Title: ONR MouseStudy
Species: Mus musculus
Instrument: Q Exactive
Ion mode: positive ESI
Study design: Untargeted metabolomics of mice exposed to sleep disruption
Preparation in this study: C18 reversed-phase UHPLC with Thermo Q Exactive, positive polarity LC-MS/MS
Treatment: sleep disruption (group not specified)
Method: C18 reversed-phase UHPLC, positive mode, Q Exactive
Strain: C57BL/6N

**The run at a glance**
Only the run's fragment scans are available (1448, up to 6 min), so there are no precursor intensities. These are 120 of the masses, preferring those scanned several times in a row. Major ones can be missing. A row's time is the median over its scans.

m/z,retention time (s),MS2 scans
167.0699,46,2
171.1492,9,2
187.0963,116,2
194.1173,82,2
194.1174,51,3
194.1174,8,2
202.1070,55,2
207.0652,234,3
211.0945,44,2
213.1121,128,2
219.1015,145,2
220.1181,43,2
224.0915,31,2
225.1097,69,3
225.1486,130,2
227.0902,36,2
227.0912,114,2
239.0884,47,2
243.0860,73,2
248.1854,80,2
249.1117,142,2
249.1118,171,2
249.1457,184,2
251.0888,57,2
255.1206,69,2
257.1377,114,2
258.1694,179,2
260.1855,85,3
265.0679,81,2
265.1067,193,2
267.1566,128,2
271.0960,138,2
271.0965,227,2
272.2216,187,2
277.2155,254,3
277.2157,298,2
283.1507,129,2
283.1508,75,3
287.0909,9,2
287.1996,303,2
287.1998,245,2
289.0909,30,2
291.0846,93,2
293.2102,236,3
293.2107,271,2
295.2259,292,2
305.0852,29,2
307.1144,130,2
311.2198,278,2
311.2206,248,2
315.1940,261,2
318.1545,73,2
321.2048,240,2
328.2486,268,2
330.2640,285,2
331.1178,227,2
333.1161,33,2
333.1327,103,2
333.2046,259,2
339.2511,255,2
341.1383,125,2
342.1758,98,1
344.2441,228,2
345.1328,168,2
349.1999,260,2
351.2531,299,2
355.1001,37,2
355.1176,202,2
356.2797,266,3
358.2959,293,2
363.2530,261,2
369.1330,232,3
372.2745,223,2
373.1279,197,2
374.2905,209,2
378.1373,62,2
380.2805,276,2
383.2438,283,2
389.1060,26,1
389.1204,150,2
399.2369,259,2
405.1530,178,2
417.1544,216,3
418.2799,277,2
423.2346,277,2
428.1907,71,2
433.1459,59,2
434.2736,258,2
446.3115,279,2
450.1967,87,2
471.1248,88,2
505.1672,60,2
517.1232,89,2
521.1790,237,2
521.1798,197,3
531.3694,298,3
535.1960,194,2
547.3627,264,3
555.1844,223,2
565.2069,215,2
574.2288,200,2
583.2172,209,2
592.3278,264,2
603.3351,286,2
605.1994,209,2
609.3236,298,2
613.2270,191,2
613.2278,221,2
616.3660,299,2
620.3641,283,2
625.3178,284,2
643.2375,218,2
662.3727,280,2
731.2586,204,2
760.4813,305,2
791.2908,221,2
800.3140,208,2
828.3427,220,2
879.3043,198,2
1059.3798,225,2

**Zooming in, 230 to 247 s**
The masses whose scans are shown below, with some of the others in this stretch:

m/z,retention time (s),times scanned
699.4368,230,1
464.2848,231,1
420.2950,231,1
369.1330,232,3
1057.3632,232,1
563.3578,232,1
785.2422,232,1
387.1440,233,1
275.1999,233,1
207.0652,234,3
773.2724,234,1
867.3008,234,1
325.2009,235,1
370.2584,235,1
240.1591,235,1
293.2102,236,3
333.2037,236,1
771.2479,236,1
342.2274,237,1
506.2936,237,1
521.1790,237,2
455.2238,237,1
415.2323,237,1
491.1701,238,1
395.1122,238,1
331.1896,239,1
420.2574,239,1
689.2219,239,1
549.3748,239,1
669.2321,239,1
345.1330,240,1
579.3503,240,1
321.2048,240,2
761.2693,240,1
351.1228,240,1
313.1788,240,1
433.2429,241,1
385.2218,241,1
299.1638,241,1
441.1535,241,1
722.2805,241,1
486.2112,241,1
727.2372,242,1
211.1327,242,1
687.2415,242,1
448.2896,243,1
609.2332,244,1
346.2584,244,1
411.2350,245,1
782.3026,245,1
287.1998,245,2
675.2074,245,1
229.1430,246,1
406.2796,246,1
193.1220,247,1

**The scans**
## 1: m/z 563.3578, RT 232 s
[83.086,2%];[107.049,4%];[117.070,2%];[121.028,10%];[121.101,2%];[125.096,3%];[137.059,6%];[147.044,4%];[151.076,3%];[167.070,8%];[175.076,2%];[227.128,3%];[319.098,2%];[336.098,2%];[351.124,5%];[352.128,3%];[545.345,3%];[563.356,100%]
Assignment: Tentative composition C32H51O8+.
Fragment ions: 563.356 C32H51O8+ precursor; 545.345 C32H49O7+; 227.128 C12H19O4+; 175.076 C11H11O2+; 167.070 C9H11O3+; 151.076 C9H11O2+; 147.044 C9H7O2+; 125.096 C8H13O+; 121.101 C9H13+; 121.028 C7H5O2+; 117.070 C9H9+; 107.049 C7H7O+; 83.086 C6H11+

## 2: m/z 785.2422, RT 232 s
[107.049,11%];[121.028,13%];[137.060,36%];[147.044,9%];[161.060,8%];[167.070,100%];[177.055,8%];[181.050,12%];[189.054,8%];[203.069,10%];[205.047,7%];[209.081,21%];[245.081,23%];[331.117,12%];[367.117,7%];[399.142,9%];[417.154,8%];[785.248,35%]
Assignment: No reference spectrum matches. No confident formula. Low-mass fragments fit 107.049 C7H7O+.

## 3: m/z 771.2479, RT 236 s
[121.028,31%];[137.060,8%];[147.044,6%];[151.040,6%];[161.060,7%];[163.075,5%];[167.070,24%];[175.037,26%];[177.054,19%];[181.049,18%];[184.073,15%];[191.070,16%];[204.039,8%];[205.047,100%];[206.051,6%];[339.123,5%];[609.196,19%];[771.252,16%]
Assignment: Tentative composition C36H39N10O6S2+. Another ion of the same compound would help confirm this.
Fragment ions: 771.252 C36H39N10O6S2+ precursor; 609.196 C30H29N10OS2+; 177.054 C10H9O3+; 163.075 C10H11O2+; 121.028 C7H5O2+

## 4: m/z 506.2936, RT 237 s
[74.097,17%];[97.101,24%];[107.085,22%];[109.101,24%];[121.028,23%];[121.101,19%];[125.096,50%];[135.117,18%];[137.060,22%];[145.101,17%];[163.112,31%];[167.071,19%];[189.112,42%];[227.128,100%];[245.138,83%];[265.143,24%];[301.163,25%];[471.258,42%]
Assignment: Tentative composition C24H44NO10+. This scan alone may not settle the call.
Fragment ions: 471.258 C24H39O9+; 301.163 C15H25O6+; 265.143 C15H21O4+; 245.138 C12H21O5+; 227.128 C12H19O4+; 189.112 C9H17O4+; 167.071 C9H11O3+; 163.112 C11H15O+; 145.101 C11H13+; 135.117 C10H15+; 125.096 C8H13O+; 121.101 C9H13+; 121.028 C7H5O2+; 109.101 C8H13+; 107.085 C8H11+; 97.101 C7H13+

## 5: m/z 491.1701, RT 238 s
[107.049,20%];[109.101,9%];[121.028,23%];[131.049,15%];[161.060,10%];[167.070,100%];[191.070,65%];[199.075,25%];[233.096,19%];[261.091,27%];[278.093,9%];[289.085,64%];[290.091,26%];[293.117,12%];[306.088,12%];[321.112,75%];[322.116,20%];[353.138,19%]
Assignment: Ion C28H27O8+, likely [M+H]+ of C28H26O8; structure open. Class: 2-arylbenzofuran flavonoids.
Fragment ions: 353.138 C21H21O5+; 321.112 C20H17O4+; 306.088 C19H14O4+•; 293.117 C19H17O3+; 289.085 C19H13O3+; 261.091 C18H13O2+; 233.096 C17H13O+; 199.075 C13H11O2+; 191.070 C11H11O3+; 167.070 C9H11O3+; 161.060 C10H9O2+; 131.049 C9H7O+; 121.028 C7H5O2+; 109.101 C8H13+; 107.049 C7H7O+

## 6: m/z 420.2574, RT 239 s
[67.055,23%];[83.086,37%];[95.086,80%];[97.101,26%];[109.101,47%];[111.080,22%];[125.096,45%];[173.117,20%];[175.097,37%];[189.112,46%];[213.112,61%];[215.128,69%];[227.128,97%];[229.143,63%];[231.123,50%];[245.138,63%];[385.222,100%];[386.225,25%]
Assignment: Tentative composition C20H38NO8+.
Fragment ions: 385.222 C20H33O7+; 245.138 C12H21O5+; 231.123 C11H19O5+; 229.143 C12H21O4+; 227.128 C12H19O4+; 215.128 C11H19O4+; 213.112 C11H17O4+; 189.112 C9H17O4+; 175.097 C8H15O4+; 173.117 C9H17O3+; 125.096 C8H13O+; 111.080 C7H11O+; 109.101 C8H13+; 97.101 C7H13+; 95.086 C7H11+; 83.086 C6H11+; 67.055 C5H7+

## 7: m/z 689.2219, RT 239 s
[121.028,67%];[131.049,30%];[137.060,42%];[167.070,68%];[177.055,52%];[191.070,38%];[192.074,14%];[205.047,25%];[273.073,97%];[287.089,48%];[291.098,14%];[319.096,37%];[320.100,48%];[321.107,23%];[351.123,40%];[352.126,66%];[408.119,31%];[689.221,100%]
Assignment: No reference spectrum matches. No confident formula.

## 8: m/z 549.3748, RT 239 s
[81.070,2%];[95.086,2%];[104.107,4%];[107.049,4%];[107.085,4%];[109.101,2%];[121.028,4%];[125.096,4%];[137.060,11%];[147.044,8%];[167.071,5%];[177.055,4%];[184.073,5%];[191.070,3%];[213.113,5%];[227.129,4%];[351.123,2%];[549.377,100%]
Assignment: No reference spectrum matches. No confident formula. Low-mass fragments fit 109.101 C8H13+, 107.085 C8H11+, 104.107 C5H14NO+, 95.086 C7H11+, 81.070 C6H9+. Commonly read as 104.107 (choline), though other structures fit.

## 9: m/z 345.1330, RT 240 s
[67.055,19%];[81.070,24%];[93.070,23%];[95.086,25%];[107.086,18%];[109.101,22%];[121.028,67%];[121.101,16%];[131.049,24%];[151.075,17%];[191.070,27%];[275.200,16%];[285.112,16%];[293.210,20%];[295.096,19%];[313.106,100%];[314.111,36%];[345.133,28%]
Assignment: Ion C19H21O6+, likely [M+H]+ of C19H20O6; structure open.
Fragment ions: 345.133 C19H21O6+ precursor; 313.106 C18H17O5+; 295.096 C18H15O4+; 285.112 C17H17O4+; 191.070 C11H11O3+; 151.075 C9H11O2+; 131.049 C9H7O+; 121.101 C9H13+; 121.028 C7H5O2+; 109.101 C8H13+; 107.086 C8H11+; 95.086 C7H11+; 93.070 C7H9+; 81.070 C6H9+; 67.055 C5H7+

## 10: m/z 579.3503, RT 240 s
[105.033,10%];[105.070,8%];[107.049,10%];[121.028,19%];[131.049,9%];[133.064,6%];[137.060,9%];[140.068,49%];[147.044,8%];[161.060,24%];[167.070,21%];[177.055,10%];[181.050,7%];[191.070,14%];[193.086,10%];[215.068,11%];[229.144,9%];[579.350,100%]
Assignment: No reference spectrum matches. No confident formula. Low-mass fragments fit 105.070 C8H9+.

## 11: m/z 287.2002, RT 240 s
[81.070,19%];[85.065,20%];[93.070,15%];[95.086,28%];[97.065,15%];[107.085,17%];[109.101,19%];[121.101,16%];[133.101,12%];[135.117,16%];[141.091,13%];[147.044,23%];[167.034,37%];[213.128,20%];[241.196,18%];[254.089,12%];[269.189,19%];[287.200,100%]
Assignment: Composition C19H27O2+; not identified further. This scan alone may not settle the call.
Fragment ions: 287.200 C19H27O2+ precursor; 269.189 C19H25O+; 241.196 C18H25+; 213.128 C15H17O+; 147.044 C9H7O2+; 141.091 C8H13O2+; 135.117 C10H15+; 133.101 C10H13+; 121.101 C9H13+; 109.101 C8H13+; 107.085 C8H11+; 97.065 C6H9O+; 95.086 C7H11+; 93.070 C7H9+; 85.065 C5H9O+; 81.070 C6H9+

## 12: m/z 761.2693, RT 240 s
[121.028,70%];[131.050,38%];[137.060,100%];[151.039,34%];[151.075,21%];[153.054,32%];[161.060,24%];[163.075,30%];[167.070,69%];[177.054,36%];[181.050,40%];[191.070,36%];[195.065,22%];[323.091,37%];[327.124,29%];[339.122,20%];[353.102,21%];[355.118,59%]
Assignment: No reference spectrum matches. No confident formula.

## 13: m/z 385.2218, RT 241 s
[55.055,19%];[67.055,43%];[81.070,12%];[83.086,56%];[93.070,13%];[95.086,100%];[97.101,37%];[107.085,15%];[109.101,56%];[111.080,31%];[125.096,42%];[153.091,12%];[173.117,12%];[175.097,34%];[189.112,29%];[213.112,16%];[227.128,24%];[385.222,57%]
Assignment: Tentative composition C20H33O7+. Another ion of the same compound would help confirm this.
Fragment ions: 385.222 C20H33O7+ precursor; 227.128 C12H19O4+; 213.112 C11H17O4+; 189.112 C9H17O4+; 175.097 C8H15O4+; 173.117 C9H17O3+; 153.091 C9H13O2+; 125.096 C8H13O+; 111.080 C7H11O+; 109.101 C8H13+; 107.085 C8H11+; 97.101 C7H13+; 95.086 C7H11+; 93.070 C7H9+; 83.086 C6H11+; 81.070 C6H9+; 67.055 C5H7+; 55.055 C4H7+

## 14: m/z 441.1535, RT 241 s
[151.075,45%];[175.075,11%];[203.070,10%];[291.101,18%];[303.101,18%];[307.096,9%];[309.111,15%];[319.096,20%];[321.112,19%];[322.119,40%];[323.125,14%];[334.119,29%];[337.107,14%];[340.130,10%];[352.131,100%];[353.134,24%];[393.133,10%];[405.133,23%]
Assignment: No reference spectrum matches. No confident formula. Neutral losses: 2 H2O to 405.133, C5H8O4 to 309.111.

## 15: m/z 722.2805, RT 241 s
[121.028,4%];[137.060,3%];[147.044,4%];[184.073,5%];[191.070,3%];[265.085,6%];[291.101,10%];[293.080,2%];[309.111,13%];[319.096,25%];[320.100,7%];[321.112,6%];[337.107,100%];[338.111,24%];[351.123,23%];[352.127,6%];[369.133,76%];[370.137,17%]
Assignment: Tentative composition C38H44NO13+.
Fragment ions: 369.133 C21H21O6+; 351.123 C21H19O5+; 337.107 C20H17O5+; 321.112 C20H17O4+; 319.096 C20H15O4+; 309.111 C19H17O4+; 291.101 C19H15O3+; 265.085 C17H13O3+; 121.028 C7H5O2+

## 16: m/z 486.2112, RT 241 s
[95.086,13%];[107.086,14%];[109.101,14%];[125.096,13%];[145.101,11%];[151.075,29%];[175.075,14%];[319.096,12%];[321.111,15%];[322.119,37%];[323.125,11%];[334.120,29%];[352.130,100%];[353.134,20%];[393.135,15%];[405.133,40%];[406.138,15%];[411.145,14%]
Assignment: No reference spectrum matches. No confident formula. Low-mass fragments fit 145.101 C11H13+, 109.101 C8H13+, 107.086 C8H11+, 95.086 C7H11+.

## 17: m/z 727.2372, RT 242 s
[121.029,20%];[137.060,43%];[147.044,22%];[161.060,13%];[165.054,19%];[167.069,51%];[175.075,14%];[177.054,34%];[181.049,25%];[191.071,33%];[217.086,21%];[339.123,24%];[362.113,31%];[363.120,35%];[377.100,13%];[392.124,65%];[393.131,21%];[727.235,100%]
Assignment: Ion C38H40NaO13+, likely [M+Na]+ of C38H40O13; structure open. This scan alone may not settle the call.
Fragment ions: 727.235 C38H40NaO13+ precursor; 393.131 C21H22NaO6+; 363.120 C20H20NaO5+; 362.113 C20H19NaO5+•; 339.123 C20H19O5+; 217.086 C13H13O3+; 191.071 C11H11O3+; 181.049 C9H9O4+; 177.054 C10H9O3+; 175.075 C11H11O2+; 165.054 C9H9O3+; 161.060 C10H9O2+; 147.044 C9H7O2+; 121.029 C7H5O2+

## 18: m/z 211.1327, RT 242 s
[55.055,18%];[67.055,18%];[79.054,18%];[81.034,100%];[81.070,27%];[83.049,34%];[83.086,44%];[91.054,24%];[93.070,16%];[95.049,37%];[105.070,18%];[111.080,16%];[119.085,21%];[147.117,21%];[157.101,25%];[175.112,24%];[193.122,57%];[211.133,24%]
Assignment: Composition C12H19O3+; not identified further.
Fragment ions: 211.133 C12H19O3+ precursor; 193.122 C12H17O2+; 175.112 C12H15O+; 157.101 C12H13+; 147.117 C11H15+; 119.085 C9H11+; 111.080 C7H11O+; 105.070 C8H9+; 95.049 C6H7O+; 93.070 C7H9+; 91.054 C7H7+; 83.086 C6H11+; 83.049 C5H7O+; 81.070 C6H9+; 81.034 C5H5O+; 79.054 C6H7+; 67.055 C5H7+; 55.055 C4H7+

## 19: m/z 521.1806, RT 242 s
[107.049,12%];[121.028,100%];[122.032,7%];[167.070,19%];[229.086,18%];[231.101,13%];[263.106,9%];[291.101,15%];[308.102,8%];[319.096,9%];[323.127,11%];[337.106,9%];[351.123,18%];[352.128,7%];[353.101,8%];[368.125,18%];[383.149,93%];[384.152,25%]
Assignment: Ion C29H29O9+, likely [M+H]+ of C29H28O9; structure open.
Fragment ions: 383.149 C22H23O6+; 368.125 C21H20O6+•; 353.101 C20H17O6+; 351.123 C21H19O5+; 337.106 C20H17O5+; 323.127 C20H19O4+; 319.096 C20H15O4+; 291.101 C19H15O3+; 263.106 C18H15O2+; 231.101 C14H15O3+; 229.086 C14H13O3+; 167.070 C9H11O3+; 121.028 C7H5O2+; 107.049 C7H7O+

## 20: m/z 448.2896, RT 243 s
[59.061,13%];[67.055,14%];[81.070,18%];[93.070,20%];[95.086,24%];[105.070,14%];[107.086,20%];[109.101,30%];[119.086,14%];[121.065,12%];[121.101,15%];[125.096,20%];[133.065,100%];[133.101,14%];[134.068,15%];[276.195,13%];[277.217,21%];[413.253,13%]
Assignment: Ion C22H42NO8+, likely [M+NH4]+ of C22H38O8; structure open. This scan alone may not settle the call.
Fragment ions: 413.253 C22H37O7+; 133.101 C10H13+; 133.065 C9H9O+; 125.096 C8H13O+; 121.101 C9H13+; 121.065 C8H9O+; 119.086 C9H11+; 109.101 C8H13+; 107.086 C8H11+; 105.070 C8H9+; 95.086 C7H11+; 93.070 C7H9+; 81.070 C6H9+; 67.055 C5H7+

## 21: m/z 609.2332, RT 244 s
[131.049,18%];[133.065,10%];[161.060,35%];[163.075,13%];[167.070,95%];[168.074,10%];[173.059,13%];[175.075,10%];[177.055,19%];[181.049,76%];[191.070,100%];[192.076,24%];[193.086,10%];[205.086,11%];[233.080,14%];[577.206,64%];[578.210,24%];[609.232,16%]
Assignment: Tentative composition C33H37O11+.
Fragment ions: 609.232 C33H37O11+ precursor; 577.206 C32H33O10+; 233.080 C13H13O4+; 205.086 C12H13O3+; 193.086 C11H13O3+; 191.070 C11H11O3+; 181.049 C9H9O4+; 177.055 C10H9O3+; 175.075 C11H11O2+; 173.059 C11H9O2+; 167.070 C9H11O3+; 163.075 C10H11O2+; 161.060 C10H9O2+; 133.065 C9H9O+; 131.049 C9H7O+

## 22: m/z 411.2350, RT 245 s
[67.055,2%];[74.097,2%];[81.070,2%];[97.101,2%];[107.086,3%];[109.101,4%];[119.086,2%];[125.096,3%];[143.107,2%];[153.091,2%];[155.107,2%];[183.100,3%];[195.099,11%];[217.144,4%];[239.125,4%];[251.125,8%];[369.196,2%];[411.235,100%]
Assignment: Ion C20H36NaO7+, likely [M+Na]+ of C20H36O7; structure open.
Fragment ions: 411.235 C20H36NaO7+ precursor; 251.125 C12H20NaO4+; 239.125 C11H20NaO4+; 217.144 C11H21O4+; 195.099 C9H16NaO3+; 183.100 C8H16NaO3+; 155.107 C9H15O2+; 153.091 C9H13O2+; 143.107 C8H15O2+; 125.096 C8H13O+; 119.086 C9H11+; 109.101 C8H13+; 107.086 C8H11+; 97.101 C7H13+; 81.070 C6H9+; 67.055 C5H7+

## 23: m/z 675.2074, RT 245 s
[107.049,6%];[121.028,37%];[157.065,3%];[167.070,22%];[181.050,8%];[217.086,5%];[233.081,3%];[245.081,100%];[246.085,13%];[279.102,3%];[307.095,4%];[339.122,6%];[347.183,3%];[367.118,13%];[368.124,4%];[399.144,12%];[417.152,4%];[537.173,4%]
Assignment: Tentative composition C36H35O13+.
Fragment ions: 399.144 C22H23O7+; 367.118 C21H19O6+; 339.122 C20H19O5+; 245.081 C14H13O4+; 217.086 C13H13O3+; 181.050 C9H9O4+; 167.070 C9H11O3+; 121.028 C7H5O2+; 107.049 C7H7O+

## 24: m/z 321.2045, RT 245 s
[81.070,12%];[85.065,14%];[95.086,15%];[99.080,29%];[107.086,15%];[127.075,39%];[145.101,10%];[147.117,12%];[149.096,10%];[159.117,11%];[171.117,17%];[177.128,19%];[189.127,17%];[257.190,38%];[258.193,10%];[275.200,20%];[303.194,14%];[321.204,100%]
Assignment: Ion C19H29O4+, likely [M+H]+ of C19H28O4; structure open.
Fragment ions: 321.204 C19H29O4+ precursor; 303.194 C19H27O3+; 275.200 C18H27O2+; 257.190 C18H25O+; 189.127 C13H17O+; 177.128 C12H17O+; 171.117 C13H15+; 159.117 C12H15+; 149.096 C10H13O+; 147.117 C11H15+; 145.101 C11H13+; 127.075 C7H11O2+; 107.086 C8H11+; 99.080 C6H11O+; 95.086 C7H11+; 85.065 C5H9O+; 81.070 C6H9+

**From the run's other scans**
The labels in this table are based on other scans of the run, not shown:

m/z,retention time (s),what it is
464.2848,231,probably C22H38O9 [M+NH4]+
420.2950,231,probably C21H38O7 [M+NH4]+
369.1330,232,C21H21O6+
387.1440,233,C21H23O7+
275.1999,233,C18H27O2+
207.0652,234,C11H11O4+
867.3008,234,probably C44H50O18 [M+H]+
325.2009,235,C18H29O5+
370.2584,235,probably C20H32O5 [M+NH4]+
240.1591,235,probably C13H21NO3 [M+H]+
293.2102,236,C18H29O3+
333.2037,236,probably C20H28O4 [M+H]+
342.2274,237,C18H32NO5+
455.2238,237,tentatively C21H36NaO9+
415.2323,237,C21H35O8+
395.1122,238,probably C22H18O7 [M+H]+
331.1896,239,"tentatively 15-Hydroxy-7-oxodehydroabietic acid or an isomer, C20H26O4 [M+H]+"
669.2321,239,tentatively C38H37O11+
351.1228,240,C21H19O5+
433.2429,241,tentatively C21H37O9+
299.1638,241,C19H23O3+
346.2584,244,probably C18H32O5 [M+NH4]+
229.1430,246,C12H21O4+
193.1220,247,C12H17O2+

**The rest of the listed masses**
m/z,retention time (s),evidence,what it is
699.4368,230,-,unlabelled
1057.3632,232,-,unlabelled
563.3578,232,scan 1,tentatively C32H51O8+
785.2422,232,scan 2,unlabelled
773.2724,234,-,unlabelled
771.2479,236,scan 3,tentatively C36H39N10O6S2+
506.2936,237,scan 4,tentatively C24H44NO10+
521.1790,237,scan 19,probably C29H28O9 [M+H]+
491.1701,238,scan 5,probably C28H26O8 [M+H]+
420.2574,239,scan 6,tentatively C20H38NO8+
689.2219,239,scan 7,unlabelled
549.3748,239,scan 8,unlabelled
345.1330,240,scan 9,probably C19H20O6 [M+H]+
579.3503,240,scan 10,unlabelled
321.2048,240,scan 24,probably C19H28O4 [M+H]+
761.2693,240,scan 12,unlabelled
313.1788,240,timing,probably [M+H-H2O]+ of the molecule that gives 331.1896 (tentatively 15-Hydroxy-7-oxodehydroabietic acid or an isomer)
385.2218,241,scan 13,tentatively C20H33O7+
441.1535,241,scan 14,unlabelled
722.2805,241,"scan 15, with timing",probably [M+NH4]+ of the molecule that gives 727.2372 (C38H40O13)
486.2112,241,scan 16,unlabelled
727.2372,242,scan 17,probably C38H40O13 [M+Na]+
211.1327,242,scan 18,C12H19O3+
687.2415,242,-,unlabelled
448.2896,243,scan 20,probably C22H38O8 [M+NH4]+
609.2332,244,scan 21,tentatively C33H37O11+
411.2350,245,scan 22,probably C20H36O7 [M+Na]+
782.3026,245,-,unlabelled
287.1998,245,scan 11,probably C19H27O2+
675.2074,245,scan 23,tentatively C36H35O13+
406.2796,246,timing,probably [M+NH4]+ of the molecule that gives 411.2350 (C20H36O7)

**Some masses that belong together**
- At 239 s, 2 masses probably come from one molecule, tentatively 15-Hydroxy-7-oxodehydroabietic acid or an isomer (C20H26O4): 331.1896 [M+H]+ and 313.1788 [M+H-H2O]+.
- At 242 s, 2 masses probably come from one molecule, C38H40O13: 727.2372 [M+Na]+ and 722.2805 [M+NH4]+.
- At 245 s, 2 masses probably come from one molecule, C20H36O7: 411.2350 [M+Na]+ and 406.2796 [M+NH4]+.